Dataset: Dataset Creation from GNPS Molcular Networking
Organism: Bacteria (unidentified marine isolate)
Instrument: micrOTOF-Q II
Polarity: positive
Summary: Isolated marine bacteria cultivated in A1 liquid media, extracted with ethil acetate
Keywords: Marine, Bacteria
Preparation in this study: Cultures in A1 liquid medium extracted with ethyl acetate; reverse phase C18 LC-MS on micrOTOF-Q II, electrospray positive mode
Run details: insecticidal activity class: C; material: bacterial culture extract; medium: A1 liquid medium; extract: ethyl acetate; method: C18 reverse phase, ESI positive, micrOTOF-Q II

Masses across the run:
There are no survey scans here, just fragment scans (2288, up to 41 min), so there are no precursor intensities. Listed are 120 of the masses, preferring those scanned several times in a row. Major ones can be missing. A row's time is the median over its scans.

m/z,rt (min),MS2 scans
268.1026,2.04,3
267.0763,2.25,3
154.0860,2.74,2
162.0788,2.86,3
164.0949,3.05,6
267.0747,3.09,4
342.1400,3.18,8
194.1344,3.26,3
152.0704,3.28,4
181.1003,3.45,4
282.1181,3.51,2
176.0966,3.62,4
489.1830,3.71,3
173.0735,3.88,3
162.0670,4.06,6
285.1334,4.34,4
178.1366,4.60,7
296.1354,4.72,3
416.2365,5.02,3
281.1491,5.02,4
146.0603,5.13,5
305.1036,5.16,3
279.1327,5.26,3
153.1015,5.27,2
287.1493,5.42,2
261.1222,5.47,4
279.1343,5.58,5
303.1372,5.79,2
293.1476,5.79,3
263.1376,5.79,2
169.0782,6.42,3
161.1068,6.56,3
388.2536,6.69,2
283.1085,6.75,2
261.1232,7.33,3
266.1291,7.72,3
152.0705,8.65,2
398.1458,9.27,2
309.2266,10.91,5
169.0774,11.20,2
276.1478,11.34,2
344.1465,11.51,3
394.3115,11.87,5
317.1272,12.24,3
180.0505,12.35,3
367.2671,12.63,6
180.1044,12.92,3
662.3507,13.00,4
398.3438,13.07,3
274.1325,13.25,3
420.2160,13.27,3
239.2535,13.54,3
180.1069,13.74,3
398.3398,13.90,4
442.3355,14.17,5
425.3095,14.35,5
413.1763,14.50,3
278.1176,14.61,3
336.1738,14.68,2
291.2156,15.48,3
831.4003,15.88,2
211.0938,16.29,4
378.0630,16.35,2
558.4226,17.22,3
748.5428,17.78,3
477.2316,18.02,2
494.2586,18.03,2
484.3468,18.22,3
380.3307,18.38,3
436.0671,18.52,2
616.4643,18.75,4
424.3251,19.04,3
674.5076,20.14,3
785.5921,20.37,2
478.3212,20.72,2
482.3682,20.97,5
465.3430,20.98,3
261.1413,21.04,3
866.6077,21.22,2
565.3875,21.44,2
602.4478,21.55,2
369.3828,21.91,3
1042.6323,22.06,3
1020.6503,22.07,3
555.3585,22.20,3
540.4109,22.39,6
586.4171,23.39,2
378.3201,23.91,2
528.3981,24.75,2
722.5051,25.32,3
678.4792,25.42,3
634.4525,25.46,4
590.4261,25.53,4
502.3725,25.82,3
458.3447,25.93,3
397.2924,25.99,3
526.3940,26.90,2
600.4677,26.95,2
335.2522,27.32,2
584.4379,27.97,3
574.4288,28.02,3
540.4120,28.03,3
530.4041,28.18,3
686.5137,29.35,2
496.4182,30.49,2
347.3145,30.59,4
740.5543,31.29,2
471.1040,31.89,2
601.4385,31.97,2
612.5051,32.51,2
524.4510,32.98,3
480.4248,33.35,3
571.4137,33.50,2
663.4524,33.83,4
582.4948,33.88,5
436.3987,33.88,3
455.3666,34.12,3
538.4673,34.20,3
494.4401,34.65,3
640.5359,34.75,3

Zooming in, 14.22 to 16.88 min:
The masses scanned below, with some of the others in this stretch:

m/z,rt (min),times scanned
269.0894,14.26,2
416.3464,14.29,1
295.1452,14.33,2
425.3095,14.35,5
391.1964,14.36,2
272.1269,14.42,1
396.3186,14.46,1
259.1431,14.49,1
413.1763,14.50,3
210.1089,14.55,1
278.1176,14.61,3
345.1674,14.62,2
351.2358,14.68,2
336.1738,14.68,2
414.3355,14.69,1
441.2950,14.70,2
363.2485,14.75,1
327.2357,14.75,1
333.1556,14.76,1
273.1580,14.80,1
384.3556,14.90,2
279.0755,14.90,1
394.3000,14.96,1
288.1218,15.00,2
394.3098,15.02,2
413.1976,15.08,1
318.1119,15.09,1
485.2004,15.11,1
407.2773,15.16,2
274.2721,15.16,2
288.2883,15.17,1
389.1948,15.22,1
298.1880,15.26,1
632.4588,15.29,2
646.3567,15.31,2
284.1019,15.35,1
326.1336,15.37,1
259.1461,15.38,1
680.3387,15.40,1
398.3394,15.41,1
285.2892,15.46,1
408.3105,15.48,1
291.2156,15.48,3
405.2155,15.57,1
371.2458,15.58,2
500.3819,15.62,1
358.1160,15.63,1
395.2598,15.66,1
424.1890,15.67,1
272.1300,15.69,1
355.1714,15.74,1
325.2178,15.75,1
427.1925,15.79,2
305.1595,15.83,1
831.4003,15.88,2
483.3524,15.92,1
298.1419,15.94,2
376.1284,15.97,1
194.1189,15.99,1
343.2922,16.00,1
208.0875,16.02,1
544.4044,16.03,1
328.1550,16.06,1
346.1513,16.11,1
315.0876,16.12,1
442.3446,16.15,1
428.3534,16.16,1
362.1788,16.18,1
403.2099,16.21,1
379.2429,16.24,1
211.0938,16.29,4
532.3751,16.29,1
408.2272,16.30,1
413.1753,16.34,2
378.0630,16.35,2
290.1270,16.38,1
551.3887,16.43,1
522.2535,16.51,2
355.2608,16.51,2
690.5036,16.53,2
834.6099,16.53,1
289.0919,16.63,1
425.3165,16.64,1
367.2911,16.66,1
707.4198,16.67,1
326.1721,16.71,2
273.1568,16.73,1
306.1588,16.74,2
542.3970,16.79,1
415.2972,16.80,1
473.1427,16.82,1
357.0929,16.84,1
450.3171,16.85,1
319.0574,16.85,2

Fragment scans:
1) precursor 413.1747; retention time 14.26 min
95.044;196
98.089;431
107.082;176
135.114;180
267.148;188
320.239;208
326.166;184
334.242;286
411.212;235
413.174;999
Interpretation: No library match. No formula scored well.

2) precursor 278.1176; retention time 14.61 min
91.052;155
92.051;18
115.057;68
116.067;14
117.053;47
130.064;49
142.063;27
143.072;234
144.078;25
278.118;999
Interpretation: Tentative composition C18H16NO2+.
Peak formulas, by exact mass:
130.064 C9H8N+
142.063 C10H8N+
278.118 C18H16NO2+ (precursor)

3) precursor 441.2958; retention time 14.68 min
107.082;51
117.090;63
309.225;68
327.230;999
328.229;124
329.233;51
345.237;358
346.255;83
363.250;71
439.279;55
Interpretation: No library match. Tentative formulas, best first: C23H41N2O6+ 0.22.

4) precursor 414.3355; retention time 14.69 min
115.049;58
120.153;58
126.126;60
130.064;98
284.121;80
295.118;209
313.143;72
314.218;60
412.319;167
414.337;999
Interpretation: Tentative composition C27H44NO2+. A better scan would help confirm this.

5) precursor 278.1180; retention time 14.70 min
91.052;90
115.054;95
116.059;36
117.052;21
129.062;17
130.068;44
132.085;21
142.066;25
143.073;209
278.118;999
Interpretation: Tentative composition C18H16NO2+.
Peak formulas, by exact mass:
91.052 C7H7+
115.054 C9H7+
142.066 C10H8N+
278.118 C18H16NO2+ (precursor)

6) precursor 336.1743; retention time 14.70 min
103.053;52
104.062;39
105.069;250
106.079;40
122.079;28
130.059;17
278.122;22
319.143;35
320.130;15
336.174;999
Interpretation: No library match. Tentative formulas, best first: C17H26N3O2S+ 0.17. By mass alone: 122.079 C4H12NO3+.

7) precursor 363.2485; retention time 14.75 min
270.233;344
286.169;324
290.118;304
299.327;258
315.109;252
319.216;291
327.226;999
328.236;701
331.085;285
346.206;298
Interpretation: Tentative composition C22H35O4+. A better scan would help confirm this.

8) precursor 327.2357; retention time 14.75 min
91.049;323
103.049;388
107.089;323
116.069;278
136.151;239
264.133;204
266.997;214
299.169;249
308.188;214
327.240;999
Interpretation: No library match. No formula scored well. By mass alone: 116.069 C5H10NO2+.

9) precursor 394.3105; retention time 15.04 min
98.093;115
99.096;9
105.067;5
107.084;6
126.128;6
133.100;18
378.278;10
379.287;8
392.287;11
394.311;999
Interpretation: Ion formula C27H40NO+; adduct and structure open.

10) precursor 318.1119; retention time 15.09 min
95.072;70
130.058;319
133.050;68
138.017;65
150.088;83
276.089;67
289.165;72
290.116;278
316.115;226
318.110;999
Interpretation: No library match. No formula scored well. Precursor loses CO to 290.116.

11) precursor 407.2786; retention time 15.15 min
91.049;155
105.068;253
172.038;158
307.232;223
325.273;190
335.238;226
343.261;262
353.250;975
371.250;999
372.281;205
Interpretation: Ion formula C24H39O5+; adduct and structure open. Much of the strong signal is not assigned to this ion.

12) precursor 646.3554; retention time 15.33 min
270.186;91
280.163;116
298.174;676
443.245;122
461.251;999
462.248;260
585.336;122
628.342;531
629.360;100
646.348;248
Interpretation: Tentative composition C31H48N7O8+.
Peak formulas, by exact mass:
585.336 C30H45N6O6+ loss of CH3NO2
628.342 C31H46N7O7+ loss of H2O
646.348 C31H48N7O8+ (precursor)

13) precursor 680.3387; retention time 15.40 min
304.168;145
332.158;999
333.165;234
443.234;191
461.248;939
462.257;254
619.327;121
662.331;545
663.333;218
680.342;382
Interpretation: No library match. Tentative formulas, best first: C45H46NO5+ 0.41.

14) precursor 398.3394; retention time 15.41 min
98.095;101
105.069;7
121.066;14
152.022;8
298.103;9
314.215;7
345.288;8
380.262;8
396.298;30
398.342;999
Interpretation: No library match. Tentative formulas, best first: C27H44NO+ 0.27; C22H44N3O3+ 0.11. By mass alone: 98.095 C6H12N+.

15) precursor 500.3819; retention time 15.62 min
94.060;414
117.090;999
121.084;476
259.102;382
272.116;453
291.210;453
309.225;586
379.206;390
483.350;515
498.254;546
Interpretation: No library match. No formula scored well. Precursor loses NH3 to 483.350. By mass alone: 121.084 C5H13O3+.

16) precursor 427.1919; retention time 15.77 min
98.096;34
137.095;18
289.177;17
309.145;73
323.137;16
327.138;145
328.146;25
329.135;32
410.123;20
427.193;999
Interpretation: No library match. No formula scored well. By mass alone: 98.096 C6H12N+.

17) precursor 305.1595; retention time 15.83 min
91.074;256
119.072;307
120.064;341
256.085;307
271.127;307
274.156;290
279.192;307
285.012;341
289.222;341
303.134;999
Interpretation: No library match. No formula scored well. By mass alone: 120.064 C4H10NO3+, 91.074 C4H11O2+.

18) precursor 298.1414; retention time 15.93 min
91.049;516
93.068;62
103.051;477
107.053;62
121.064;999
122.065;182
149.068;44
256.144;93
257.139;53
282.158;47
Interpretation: Ion formula C18H20NO3+; adduct and structure open. A better scan would help confirm this.

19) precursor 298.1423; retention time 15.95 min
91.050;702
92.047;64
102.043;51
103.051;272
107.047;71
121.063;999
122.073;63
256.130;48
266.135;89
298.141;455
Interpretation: Ion formula C18H20NO3+; adduct and structure open.
Peak formulas, by exact mass:
92.047 C6H6N+
107.047 C7H7O+
121.063 C8H9O+
256.130 C16H18NO2+ loss of C2H2O
298.141 C18H20NO3+ (precursor)

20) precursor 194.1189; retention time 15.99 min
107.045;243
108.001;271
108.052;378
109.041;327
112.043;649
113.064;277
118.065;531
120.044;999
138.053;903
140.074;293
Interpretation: Ion C11H16NO2+, likely [M+H]+ of C11H15NO2; structure open. Much of the strong signal is not assigned to this ion.

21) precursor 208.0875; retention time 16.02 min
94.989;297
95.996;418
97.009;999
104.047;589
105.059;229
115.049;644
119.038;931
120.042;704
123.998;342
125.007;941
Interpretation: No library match. No formula scored well.

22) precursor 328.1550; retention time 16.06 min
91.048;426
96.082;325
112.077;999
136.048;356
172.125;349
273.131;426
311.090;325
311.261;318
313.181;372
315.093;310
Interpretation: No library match. No formula scored well. By mass alone: 96.082 C6H10N+.

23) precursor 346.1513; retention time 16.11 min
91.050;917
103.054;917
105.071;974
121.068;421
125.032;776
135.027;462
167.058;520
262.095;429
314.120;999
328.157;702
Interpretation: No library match. No formula scored well.

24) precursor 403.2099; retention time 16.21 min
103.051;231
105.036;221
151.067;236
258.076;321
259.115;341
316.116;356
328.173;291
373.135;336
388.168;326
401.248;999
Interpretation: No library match. No formula scored well. Precursor loses C2H5NO2 to 328.173.

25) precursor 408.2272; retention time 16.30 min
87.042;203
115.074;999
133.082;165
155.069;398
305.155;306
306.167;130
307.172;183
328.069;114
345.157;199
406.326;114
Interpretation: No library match. No formula scored well.

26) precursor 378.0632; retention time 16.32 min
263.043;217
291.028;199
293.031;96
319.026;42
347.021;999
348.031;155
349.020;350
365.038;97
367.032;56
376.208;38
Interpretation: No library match. Tentative formulas, best first: C17H16NO7S+ 0.24. Precursor loses CH5N to 347.021.

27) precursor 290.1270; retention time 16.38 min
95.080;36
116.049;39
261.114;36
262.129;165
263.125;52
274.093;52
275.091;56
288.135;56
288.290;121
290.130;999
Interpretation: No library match. No formula scored well. Precursor loses CO to 262.129.

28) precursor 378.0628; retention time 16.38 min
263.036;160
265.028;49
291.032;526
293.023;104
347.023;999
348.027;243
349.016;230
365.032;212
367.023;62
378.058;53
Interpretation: Tentative composition C20H13ClN3O3+.
Chance of each structure for C20H12ClN3O3 [M+H]+:
CNC(=O)c1c(=O)n2c(c3[nH]c4ccc(Cl)cc4c13)C(=O)c1ccccc1-2: 38%
CNC(=O)c1c2c(c3c(O)c4ccccc4n3c1=O)=Nc1ccc(Cl)cc1-2: 17%
other: 45%
Peak formulas, by exact mass:
263.036 C16H8ClN2+
291.032 C17H8ClN2O+ loss of C3H5NO2
378.058 C20H13ClN3O3+ (precursor)

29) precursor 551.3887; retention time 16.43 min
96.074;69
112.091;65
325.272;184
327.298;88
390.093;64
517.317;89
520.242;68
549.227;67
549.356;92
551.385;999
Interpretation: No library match. No formula scored well.

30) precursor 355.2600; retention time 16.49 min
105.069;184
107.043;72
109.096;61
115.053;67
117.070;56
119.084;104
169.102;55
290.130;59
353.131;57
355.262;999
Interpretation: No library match. Tentative formulas, best first: C19H35N2O4+ 0.11.

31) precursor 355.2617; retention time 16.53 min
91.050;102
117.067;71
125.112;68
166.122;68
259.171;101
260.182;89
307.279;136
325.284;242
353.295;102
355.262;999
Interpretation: Tentative composition C24H35O2+. May be an in-source fragment.

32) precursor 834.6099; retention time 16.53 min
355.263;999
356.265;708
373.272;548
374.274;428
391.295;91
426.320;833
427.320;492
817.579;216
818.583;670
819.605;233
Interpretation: Tentative composition C48H84NO10+.
Peak formulas, by exact mass:
355.263 C24H35O2+
373.272 C24H37O3+
391.295 C28H39O+
426.320 C24H44NO5+
427.320 C28H43O3+
817.579 C48H81O10+ loss of NH3

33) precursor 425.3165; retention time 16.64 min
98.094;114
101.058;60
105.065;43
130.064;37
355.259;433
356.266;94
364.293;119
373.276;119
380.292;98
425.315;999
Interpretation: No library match. Tentative formulas, best first: C27H41N2O2+ 0.20. Precursor loses CH3NO to 380.292.

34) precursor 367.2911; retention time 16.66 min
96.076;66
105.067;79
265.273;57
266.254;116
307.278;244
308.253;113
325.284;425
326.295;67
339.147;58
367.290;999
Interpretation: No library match. No formula scored well.

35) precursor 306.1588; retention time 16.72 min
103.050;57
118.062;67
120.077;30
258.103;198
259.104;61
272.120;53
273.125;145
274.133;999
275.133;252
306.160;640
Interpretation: Ion C19H20N3O+, likely [M+H]+ of C19H19N3O; structure open.
Peak formulas, by exact mass:
258.103 C17H12N3+
272.120 C18H14N3+
274.133 C18H16N3+ loss of CH4O
306.160 C19H20N3O+ (precursor)

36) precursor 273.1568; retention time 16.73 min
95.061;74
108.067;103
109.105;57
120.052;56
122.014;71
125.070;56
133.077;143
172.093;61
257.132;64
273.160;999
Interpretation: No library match. Tentative formulas, best first: C11H21N4O4+ 0.08. By mass alone: 95.061 C5H7N2+.

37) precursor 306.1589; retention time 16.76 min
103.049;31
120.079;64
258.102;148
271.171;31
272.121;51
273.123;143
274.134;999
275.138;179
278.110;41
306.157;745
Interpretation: Ion C19H20N3O+, likely [M+H]+ of C19H19N3O; structure open.
Peak formulas, by exact mass:
120.079 C8H10N+
258.102 C17H12N3+
274.134 C18H16N3+ loss of CH4O
306.157 C19H20N3O+ (precursor)

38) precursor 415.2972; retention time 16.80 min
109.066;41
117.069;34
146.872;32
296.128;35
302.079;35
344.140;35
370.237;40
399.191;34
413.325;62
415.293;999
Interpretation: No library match. No formula scored well. Precursor loses C2H7N to 370.237. By mass alone: 109.066 C7H9O+.

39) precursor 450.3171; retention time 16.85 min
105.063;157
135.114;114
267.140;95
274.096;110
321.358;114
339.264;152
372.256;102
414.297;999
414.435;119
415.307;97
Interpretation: Likely Glycoursodeoxycholic acid, CC(CCC(=O)NCC(=O)O)C1CCC2C3C(O)CC4CC(O)CCC4(C)C3CCC12C or a close isomer (C26H43NO5, [M+H]+). A better scan would help confirm this.
Peak formulas, by exact mass:
339.264 C24H35O+
414.297 C26H40NO3+ loss of 2 H2O

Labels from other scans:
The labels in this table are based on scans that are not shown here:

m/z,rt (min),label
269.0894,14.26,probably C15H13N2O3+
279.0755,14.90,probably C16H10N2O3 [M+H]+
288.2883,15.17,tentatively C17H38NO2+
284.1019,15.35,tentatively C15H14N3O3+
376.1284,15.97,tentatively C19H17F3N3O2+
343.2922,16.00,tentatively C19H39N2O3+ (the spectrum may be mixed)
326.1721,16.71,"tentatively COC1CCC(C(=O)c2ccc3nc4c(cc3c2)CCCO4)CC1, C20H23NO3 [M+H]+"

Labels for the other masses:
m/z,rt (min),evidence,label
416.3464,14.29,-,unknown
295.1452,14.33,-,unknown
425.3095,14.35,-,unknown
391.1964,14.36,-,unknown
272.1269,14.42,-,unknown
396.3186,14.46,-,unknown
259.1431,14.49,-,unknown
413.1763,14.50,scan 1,unknown
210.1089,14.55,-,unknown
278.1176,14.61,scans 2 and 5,tentatively C18H16NO2+
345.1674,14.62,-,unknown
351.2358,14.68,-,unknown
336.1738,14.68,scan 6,unknown
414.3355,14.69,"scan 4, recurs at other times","tentatively C27H44NO2+ (perhaps background, or a peak's tail)"
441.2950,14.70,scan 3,unknown
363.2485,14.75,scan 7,tentatively C22H35O4+
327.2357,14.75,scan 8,unknown
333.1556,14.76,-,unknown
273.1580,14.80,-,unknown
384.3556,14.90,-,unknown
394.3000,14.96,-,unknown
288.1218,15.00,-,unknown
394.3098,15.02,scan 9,probably C27H40NO+
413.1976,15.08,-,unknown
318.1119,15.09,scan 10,unknown
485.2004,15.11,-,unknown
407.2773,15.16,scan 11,probably C24H39O5+ (the spectrum may be mixed)
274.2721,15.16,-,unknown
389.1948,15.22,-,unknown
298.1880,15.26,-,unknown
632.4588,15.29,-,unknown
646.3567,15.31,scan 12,tentatively C31H48N7O8+
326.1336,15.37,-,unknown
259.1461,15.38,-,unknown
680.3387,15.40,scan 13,unknown
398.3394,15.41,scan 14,unknown
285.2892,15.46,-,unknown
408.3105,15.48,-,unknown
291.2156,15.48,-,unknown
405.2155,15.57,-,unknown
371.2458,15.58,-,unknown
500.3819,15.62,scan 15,unknown
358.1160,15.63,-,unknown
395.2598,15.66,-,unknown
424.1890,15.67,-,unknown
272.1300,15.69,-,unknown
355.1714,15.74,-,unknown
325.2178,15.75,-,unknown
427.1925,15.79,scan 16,unknown
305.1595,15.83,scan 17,unknown
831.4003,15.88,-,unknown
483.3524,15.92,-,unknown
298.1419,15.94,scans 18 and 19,probably C18H20NO3+
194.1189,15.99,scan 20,probably C11H15NO2 [M+H]+ (the spectrum may be mixed)
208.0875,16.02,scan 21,unknown
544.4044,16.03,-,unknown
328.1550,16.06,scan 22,unknown
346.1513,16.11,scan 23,unknown
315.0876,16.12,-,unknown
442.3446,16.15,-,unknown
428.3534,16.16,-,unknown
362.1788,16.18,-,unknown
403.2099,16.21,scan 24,unknown
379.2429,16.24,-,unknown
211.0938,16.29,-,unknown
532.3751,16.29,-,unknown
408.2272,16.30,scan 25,unknown
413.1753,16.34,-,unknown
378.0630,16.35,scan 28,tentatively C20H13ClN3O3+
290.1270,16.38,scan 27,unknown
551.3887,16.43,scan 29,unknown
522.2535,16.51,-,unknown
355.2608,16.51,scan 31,tentatively C24H35O2+
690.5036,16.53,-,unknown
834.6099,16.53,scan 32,tentatively C48H84NO10+
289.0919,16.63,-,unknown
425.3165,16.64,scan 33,unknown
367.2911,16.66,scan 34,unknown
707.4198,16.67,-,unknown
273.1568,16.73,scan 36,unknown
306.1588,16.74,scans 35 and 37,probably C19H19N3O [M+H]+
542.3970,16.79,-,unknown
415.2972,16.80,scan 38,unknown
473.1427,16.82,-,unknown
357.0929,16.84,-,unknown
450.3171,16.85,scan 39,"likely Glycoursodeoxycholic acid or an isomer, C26H43NO5 [M+H]+"
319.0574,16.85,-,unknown